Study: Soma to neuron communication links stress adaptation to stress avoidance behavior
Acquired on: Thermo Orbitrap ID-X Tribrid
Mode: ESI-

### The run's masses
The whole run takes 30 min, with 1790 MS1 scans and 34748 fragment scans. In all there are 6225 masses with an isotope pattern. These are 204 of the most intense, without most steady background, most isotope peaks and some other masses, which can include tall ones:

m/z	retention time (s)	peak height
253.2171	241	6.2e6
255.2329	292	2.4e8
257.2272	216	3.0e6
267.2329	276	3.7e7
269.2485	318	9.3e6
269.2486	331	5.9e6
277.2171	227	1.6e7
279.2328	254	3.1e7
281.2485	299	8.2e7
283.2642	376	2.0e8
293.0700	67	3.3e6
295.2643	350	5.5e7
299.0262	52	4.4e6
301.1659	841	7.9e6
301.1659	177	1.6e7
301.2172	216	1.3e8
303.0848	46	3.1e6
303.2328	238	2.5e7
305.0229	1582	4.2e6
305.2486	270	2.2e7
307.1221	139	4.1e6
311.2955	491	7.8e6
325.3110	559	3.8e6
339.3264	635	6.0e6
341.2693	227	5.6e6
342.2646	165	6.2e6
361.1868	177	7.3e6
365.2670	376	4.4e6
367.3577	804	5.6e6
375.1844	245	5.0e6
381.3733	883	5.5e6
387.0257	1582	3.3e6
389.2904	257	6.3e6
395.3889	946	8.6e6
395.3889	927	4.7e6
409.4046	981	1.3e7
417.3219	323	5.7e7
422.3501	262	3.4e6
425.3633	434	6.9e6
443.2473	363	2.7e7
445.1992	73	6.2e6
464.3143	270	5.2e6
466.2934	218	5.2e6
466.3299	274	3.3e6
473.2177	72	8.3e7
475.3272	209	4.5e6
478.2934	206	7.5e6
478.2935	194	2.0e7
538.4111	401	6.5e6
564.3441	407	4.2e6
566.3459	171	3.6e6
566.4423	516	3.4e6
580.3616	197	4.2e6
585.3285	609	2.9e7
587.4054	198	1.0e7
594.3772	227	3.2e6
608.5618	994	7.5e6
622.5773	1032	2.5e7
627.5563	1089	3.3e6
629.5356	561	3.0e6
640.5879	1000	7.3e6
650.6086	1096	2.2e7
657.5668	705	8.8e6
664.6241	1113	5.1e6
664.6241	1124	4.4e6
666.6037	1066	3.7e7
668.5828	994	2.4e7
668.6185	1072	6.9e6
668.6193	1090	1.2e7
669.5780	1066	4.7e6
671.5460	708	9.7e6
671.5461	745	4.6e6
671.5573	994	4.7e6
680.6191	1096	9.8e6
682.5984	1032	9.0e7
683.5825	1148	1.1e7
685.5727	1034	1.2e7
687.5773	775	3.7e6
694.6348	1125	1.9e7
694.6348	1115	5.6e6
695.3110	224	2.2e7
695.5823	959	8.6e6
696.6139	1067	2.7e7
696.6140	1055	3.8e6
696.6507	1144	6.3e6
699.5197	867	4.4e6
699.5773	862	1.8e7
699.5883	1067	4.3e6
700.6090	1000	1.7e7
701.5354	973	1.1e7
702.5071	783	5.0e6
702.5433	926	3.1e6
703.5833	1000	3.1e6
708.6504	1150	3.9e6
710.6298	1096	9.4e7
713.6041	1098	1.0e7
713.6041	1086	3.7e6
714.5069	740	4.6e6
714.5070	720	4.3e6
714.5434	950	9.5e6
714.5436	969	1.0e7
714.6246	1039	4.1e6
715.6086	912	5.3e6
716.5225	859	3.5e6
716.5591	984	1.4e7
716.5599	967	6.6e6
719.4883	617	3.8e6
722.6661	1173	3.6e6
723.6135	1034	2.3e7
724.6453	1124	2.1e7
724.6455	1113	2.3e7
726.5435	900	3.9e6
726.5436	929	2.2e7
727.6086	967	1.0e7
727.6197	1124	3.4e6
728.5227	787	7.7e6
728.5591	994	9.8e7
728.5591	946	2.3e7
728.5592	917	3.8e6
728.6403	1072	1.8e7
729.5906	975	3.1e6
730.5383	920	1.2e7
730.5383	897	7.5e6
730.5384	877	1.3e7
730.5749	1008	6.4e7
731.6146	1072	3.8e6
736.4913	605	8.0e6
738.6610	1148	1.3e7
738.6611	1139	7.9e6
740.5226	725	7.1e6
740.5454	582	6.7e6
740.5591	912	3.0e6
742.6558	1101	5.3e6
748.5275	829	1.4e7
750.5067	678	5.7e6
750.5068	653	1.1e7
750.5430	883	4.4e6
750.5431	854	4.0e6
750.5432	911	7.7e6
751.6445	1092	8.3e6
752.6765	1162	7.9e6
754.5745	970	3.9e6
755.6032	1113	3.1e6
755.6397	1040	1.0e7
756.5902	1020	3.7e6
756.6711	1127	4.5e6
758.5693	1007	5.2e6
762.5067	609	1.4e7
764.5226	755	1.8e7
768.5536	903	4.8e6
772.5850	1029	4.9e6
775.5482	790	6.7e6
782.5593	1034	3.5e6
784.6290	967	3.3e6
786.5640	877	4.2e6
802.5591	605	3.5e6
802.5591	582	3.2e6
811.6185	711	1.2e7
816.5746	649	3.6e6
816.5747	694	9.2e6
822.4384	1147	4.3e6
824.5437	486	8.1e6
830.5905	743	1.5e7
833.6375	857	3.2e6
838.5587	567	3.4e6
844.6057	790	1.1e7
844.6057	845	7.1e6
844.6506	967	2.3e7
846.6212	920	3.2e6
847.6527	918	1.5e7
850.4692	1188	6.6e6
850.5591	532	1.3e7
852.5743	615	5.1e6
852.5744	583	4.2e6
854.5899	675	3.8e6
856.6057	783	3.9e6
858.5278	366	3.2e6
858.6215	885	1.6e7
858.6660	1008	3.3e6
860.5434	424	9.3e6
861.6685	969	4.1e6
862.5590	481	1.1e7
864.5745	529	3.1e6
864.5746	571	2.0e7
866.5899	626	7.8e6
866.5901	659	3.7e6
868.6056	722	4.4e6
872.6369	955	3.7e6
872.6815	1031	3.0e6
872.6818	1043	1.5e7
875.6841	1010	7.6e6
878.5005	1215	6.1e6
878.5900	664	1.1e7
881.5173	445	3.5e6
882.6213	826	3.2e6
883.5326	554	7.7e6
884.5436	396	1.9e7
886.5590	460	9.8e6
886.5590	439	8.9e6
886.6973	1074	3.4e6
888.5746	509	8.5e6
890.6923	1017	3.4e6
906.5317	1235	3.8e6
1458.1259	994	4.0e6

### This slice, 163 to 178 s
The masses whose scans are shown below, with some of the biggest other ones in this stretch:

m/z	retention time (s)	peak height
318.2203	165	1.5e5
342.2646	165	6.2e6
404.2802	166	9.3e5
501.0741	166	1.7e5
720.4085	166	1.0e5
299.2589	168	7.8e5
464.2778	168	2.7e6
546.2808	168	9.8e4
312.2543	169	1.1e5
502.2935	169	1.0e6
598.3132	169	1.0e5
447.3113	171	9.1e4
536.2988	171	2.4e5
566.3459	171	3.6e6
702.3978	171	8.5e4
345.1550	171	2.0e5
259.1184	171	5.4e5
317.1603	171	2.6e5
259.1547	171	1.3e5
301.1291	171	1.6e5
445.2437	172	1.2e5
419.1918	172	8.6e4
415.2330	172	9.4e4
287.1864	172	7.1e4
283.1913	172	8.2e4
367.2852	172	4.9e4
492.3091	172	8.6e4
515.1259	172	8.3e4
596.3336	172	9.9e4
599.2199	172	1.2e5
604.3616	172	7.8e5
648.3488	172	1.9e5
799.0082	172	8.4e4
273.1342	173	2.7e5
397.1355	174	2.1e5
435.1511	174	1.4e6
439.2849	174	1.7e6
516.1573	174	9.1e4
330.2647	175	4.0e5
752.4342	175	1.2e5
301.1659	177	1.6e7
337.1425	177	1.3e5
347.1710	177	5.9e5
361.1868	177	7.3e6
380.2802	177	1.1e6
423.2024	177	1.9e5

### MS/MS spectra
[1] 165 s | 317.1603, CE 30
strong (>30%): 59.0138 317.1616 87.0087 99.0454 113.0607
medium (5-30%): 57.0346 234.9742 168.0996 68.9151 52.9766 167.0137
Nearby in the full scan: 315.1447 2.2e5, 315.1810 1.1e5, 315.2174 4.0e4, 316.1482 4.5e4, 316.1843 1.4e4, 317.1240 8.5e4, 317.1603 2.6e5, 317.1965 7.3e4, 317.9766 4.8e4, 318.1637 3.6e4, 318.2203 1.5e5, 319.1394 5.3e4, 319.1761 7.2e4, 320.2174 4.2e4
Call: Ion formula C15H25O7-; adduct and structure open. (p = 0.92).
Peak assignments: 57.0346 = C3H5O-; 59.0138 = C2H3O2-; 87.0087 = C3H3O3-; 99.0454 = C5H7O2-; 113.0607 = C6H9O2-; 317.1616 = C15H25O7- precursor

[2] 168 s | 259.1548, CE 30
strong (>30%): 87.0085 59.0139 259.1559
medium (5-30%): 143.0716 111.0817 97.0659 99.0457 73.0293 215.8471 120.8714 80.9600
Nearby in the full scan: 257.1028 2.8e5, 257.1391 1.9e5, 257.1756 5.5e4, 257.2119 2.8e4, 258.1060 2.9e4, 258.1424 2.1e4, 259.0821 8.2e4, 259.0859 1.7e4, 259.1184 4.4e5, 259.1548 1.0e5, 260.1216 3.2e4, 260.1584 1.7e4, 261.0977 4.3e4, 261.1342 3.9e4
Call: Ion formula C13H23O5-; adduct and structure open. (p = 1.00).
Peak assignments: 59.0139 = C2H3O2-; 73.0293 = C3H5O2- (loss of C10H18O3); 87.0085 = C3H3O3- (loss of C10H20O2); 97.0659 = C6H9O- (loss of C7H14O4); 99.0457 = C5H7O2- (loss of C8H16O3); 111.0817 = C7H11O- (loss of C6H12O4); 143.0716 = C7H11O3- (loss of C6H12O2); 259.1559 = C13H23O5- precursor

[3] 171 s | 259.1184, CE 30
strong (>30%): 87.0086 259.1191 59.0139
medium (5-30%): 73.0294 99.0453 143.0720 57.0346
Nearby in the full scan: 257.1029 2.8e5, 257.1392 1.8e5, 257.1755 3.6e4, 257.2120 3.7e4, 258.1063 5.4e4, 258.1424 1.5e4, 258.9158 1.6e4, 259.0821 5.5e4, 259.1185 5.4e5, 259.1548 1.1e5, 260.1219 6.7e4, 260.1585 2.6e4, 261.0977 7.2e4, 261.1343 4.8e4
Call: Ion formula C12H19O6-; adduct and structure open. (p = 1.00).
Peak assignments: 57.0346 = C3H5O-; 59.0139 = C2H3O2-; 73.0294 = C3H5O2- (loss of C9H14O4); 87.0086 = C3H3O3- (loss of C9H16O3); 99.0453 = C5H7O2- (loss of C7H12O4); 143.0720 = C7H11O3- (loss of C5H8O3); 259.1191 = C12H19O6- precursor

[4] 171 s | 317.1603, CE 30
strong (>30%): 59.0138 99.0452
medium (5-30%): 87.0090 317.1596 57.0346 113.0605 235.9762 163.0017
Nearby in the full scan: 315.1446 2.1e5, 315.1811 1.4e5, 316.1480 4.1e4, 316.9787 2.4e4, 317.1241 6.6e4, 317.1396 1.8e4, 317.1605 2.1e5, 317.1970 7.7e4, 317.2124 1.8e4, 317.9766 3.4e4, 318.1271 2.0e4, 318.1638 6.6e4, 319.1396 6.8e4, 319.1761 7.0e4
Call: Ion formula C15H25O7-; adduct and structure open. (p = 0.92).
Peak assignments: 57.0346 = C3H5O-; 59.0138 = C2H3O2-; 87.0090 = C3H3O3-; 99.0452 = C5H7O2-; 113.0605 = C6H9O2-; 317.1596 = C15H25O7- precursor

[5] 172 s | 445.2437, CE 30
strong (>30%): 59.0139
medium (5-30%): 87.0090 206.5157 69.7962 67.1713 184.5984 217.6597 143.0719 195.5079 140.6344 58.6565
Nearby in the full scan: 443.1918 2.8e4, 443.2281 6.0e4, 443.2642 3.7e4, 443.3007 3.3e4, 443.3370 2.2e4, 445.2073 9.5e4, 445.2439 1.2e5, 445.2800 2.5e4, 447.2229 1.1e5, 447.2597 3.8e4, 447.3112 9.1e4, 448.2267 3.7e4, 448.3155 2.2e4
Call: Ion formula C22H37O9-; adduct and structure open. Much of the strong signal is not assigned to this ion. The spectrum may be mixed.

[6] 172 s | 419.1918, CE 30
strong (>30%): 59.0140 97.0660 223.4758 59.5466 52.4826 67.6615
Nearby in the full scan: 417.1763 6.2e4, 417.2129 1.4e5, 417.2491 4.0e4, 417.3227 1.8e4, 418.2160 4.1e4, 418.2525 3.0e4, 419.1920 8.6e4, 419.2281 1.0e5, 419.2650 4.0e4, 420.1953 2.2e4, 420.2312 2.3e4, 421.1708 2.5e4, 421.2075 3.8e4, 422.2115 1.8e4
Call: Best ion formula, uncertain: C19H31O10-. (p = 0.66) The spectrum may be mixed.
Peak assignments: 59.0140 = C2H3O2-; 97.0660 = C6H9O-

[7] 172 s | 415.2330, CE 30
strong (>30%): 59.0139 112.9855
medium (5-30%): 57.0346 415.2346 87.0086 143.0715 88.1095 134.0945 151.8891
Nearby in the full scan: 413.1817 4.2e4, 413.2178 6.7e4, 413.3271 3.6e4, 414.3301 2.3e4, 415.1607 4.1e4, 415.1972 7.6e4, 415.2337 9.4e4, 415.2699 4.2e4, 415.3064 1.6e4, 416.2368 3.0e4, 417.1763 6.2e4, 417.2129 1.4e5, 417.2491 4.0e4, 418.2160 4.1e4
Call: Ion formula C21H35O8-; adduct and structure open. (p = 0.98).
Peak assignments: 57.0346 = C3H5O-; 59.0139 = C2H3O2-; 87.0086 = C3H3O3-; 143.0715 = C7H11O3-; 415.2346 = C21H35O8- precursor

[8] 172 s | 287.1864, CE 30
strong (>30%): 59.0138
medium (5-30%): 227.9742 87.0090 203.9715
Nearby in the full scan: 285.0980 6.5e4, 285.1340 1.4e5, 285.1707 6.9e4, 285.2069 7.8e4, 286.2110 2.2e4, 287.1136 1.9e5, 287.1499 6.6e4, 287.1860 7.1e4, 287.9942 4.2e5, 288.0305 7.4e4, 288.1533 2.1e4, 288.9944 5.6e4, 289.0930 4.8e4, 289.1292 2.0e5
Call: Ion formula C15H27O5-; adduct and structure open. This scan alone may not settle the call. (p = 0.93) The spectrum may be mixed.
Peak assignments: 59.0138 = C2H3O2-; 87.0090 = C3H3O3-

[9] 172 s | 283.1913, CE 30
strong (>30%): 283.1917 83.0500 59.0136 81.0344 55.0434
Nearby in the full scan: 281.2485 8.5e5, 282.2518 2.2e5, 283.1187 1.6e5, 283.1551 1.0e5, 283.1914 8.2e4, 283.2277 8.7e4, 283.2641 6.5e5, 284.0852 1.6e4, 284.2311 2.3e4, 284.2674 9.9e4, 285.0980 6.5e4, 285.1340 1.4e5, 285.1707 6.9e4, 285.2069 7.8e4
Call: Ion formula C16H27O4-; adduct and structure open. (p = 0.93).
Peak assignments: 59.0136 = C2H3O2-; 81.0344 = C5H5O-; 83.0500 = C5H7O-; 283.1917 = C16H27O4- precursor

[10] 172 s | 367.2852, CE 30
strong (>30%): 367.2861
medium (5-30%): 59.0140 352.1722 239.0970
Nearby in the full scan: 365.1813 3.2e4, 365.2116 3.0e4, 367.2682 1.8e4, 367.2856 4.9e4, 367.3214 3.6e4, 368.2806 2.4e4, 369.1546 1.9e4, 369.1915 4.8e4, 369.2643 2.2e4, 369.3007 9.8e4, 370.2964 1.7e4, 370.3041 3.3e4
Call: Best ion formula, uncertain: C22H39O4-. The spectrum may be mixed.

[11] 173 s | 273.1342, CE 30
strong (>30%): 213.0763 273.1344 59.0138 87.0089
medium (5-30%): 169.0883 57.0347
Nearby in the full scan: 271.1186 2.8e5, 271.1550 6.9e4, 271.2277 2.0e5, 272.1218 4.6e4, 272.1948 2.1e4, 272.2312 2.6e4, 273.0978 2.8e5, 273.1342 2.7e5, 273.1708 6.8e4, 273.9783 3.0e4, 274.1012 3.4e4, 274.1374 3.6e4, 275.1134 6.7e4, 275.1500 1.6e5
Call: Ion formula C13H21O6-; adduct and structure open. (p = 1.00).
Peak assignments: 57.0347 = C3H5O-; 59.0138 = C2H3O2-; 87.0089 = C3H3O3- (loss of C10H18O3); 213.0763 = C10H13O5- (loss of C3H8O); 273.1344 = C13H21O6- precursor

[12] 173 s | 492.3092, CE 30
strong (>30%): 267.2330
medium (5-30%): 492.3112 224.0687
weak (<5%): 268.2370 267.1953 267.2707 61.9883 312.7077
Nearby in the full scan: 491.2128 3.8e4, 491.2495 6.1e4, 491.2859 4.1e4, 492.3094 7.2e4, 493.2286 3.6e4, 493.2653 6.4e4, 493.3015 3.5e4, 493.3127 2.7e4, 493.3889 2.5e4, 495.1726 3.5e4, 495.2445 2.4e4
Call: Best ion formula, uncertain: C24H47NO7P-. This scan alone may not settle the call. (p = 0.72).
Ranked candidates for C24H48NO7P [M-H]-: CCCCCCCC=CCCCCCCCC(=O)OCC(O)COP(=O)(O)OCCN(C)C (in silico) (0.06); CCCCCCC1CC1CCCCCCCC(=O)OCC(O)COP(=O)(O)OCCN(C)C (in silico) (0.03); not listed (0.91)
Peak assignments: 224.0687 = C7H15NO5P-; 267.2330 = C17H31O2-; 492.3112 = C24H47NO7P- precursor

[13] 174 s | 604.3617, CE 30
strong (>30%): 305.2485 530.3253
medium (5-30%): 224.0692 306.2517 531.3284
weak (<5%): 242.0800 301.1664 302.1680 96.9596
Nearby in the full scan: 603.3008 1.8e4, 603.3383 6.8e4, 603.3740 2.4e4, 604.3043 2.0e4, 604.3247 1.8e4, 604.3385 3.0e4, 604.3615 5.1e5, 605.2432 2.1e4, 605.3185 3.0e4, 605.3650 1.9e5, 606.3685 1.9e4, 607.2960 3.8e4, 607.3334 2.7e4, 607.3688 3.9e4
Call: C30H55NO9P-; most likely C28H52NO7P as [M+CH3COO]-. No structure assigned. (p = 0.86). Class: Glycerophospholipids.
Peak assignments: 224.0692 = C7H15NO5P-; 305.2485 = C20H33O2-; 530.3253 = C27H49NO7P- (loss of C3H6O2)

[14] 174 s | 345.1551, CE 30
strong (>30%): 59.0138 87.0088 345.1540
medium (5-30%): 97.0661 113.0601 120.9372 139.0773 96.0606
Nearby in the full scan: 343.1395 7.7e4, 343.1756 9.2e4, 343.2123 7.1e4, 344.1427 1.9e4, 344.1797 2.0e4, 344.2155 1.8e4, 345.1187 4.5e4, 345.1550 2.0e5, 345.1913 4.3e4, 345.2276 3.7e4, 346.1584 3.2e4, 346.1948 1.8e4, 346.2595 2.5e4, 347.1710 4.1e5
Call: Ion formula C16H25O8-; adduct and structure open. (p = 0.97).
Peak assignments: 59.0138 = C2H3O2-; 87.0088 = C3H3O3-; 97.0661 = C6H9O-; 113.0601 = C6H9O2-; 139.0773 = C8H11O2-; 345.1540 = C16H25O8- precursor

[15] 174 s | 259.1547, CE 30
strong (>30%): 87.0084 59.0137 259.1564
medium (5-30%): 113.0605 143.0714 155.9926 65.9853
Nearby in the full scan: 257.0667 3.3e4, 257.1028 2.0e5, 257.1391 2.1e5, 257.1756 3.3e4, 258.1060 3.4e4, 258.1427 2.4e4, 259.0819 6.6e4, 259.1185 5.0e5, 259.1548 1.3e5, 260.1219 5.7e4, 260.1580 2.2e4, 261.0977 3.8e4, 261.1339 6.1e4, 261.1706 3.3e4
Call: Ion formula C13H23O5-; adduct and structure open. (p = 0.99).
Peak assignments: 59.0137 = C2H3O2-; 87.0084 = C3H3O3- (loss of C10H20O2); 113.0605 = C6H9O2- (loss of C7H14O3); 143.0714 = C7H11O3- (loss of C6H12O2); 259.1564 = C13H23O5- precursor

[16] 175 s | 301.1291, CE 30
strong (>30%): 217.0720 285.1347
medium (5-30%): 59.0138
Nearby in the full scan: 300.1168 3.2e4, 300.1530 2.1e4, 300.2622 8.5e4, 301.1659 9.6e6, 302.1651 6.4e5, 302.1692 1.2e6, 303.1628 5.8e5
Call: Best ion formula, uncertain: C14H21O7-. This scan alone may not settle the call. (p = 0.73) The spectrum may be mixed.
Peak assignments: 59.0138 = C2H3O2-; 217.0720 = C9H13O6- (loss of C5H8O)

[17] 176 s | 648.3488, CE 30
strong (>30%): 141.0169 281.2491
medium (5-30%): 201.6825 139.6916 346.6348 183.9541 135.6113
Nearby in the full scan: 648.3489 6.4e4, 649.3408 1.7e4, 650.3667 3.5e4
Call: Ion formula C29H56NNaO11P-; adduct and structure open. Another ion of the same compound would help confirm this. (p = 0.90).
Peak assignments: 141.0169 = C4H6NaO4-; 281.2491 = C18H33O2-

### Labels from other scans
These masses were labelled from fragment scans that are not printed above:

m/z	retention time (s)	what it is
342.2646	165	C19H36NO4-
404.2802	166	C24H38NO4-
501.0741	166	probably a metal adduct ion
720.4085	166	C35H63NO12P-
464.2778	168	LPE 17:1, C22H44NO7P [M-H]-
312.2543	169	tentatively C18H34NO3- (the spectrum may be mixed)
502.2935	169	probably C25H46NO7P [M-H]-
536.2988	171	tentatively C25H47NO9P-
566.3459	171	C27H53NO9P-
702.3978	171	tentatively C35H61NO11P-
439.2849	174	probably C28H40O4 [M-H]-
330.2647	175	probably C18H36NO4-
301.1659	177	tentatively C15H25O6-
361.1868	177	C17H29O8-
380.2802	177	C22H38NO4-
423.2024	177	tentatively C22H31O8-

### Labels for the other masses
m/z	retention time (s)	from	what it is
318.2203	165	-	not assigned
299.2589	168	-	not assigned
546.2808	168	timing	probably [M-H+CH3COONa]- of the molecule that gives 464.2778 (LPE 17:1)
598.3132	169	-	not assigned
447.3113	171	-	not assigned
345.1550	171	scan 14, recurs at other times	C16H25O8- (perhaps background, or a peak's tail)
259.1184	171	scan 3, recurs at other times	C12H19O6- (perhaps background, or a peak's tail)
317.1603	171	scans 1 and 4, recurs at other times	C15H25O7- (perhaps background, or a peak's tail)
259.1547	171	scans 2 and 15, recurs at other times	C13H23O5- (perhaps background, or a peak's tail)
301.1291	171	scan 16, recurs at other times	tentatively C14H21O7- (the spectrum may be mixed) (perhaps background, or a peak's tail)
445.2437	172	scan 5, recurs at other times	probably C22H37O9- (the spectrum may be mixed) (perhaps background, or a peak's tail)
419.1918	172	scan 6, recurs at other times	tentatively C19H31O10- (the spectrum may be mixed) (perhaps background, or a peak's tail)
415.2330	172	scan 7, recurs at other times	C21H35O8- (perhaps background, or a peak's tail)
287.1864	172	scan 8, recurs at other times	probably C15H27O5- (the spectrum may be mixed) (perhaps background, or a peak's tail)
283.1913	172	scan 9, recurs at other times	C16H27O4- (perhaps background, or a peak's tail)
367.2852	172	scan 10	tentatively C22H39O4- (the spectrum may be mixed)
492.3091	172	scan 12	tentatively C24H47NO7P-
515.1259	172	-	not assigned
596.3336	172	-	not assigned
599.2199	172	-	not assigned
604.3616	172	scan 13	probably C28H52NO7P [M+CH3COO]-
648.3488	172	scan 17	probably C29H56NNaO11P-
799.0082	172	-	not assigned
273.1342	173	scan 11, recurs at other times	C13H21O6- (perhaps background, or a peak's tail)
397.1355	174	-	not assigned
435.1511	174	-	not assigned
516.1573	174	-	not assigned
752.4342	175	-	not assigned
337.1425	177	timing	probably [M+Cl]- of the molecule that gives 301.1659 (tentatively C15H26O6)
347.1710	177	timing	probably [M+HCOO]- of the molecule that gives 301.1659 (tentatively C15H26O6)

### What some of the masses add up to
- At 168 s, 2 masses probably come from one molecule, LPE 17:1 (C22H44NO7P): 464.2778 [M-H]- and 546.2808 [M-H+CH3COONa]-.
- At 177 s, 3 masses probably come from one molecule, C15H26O6: 301.1659 [M-H]-, 347.1710 [M+HCOO]- and 337.1425 [M+Cl]-.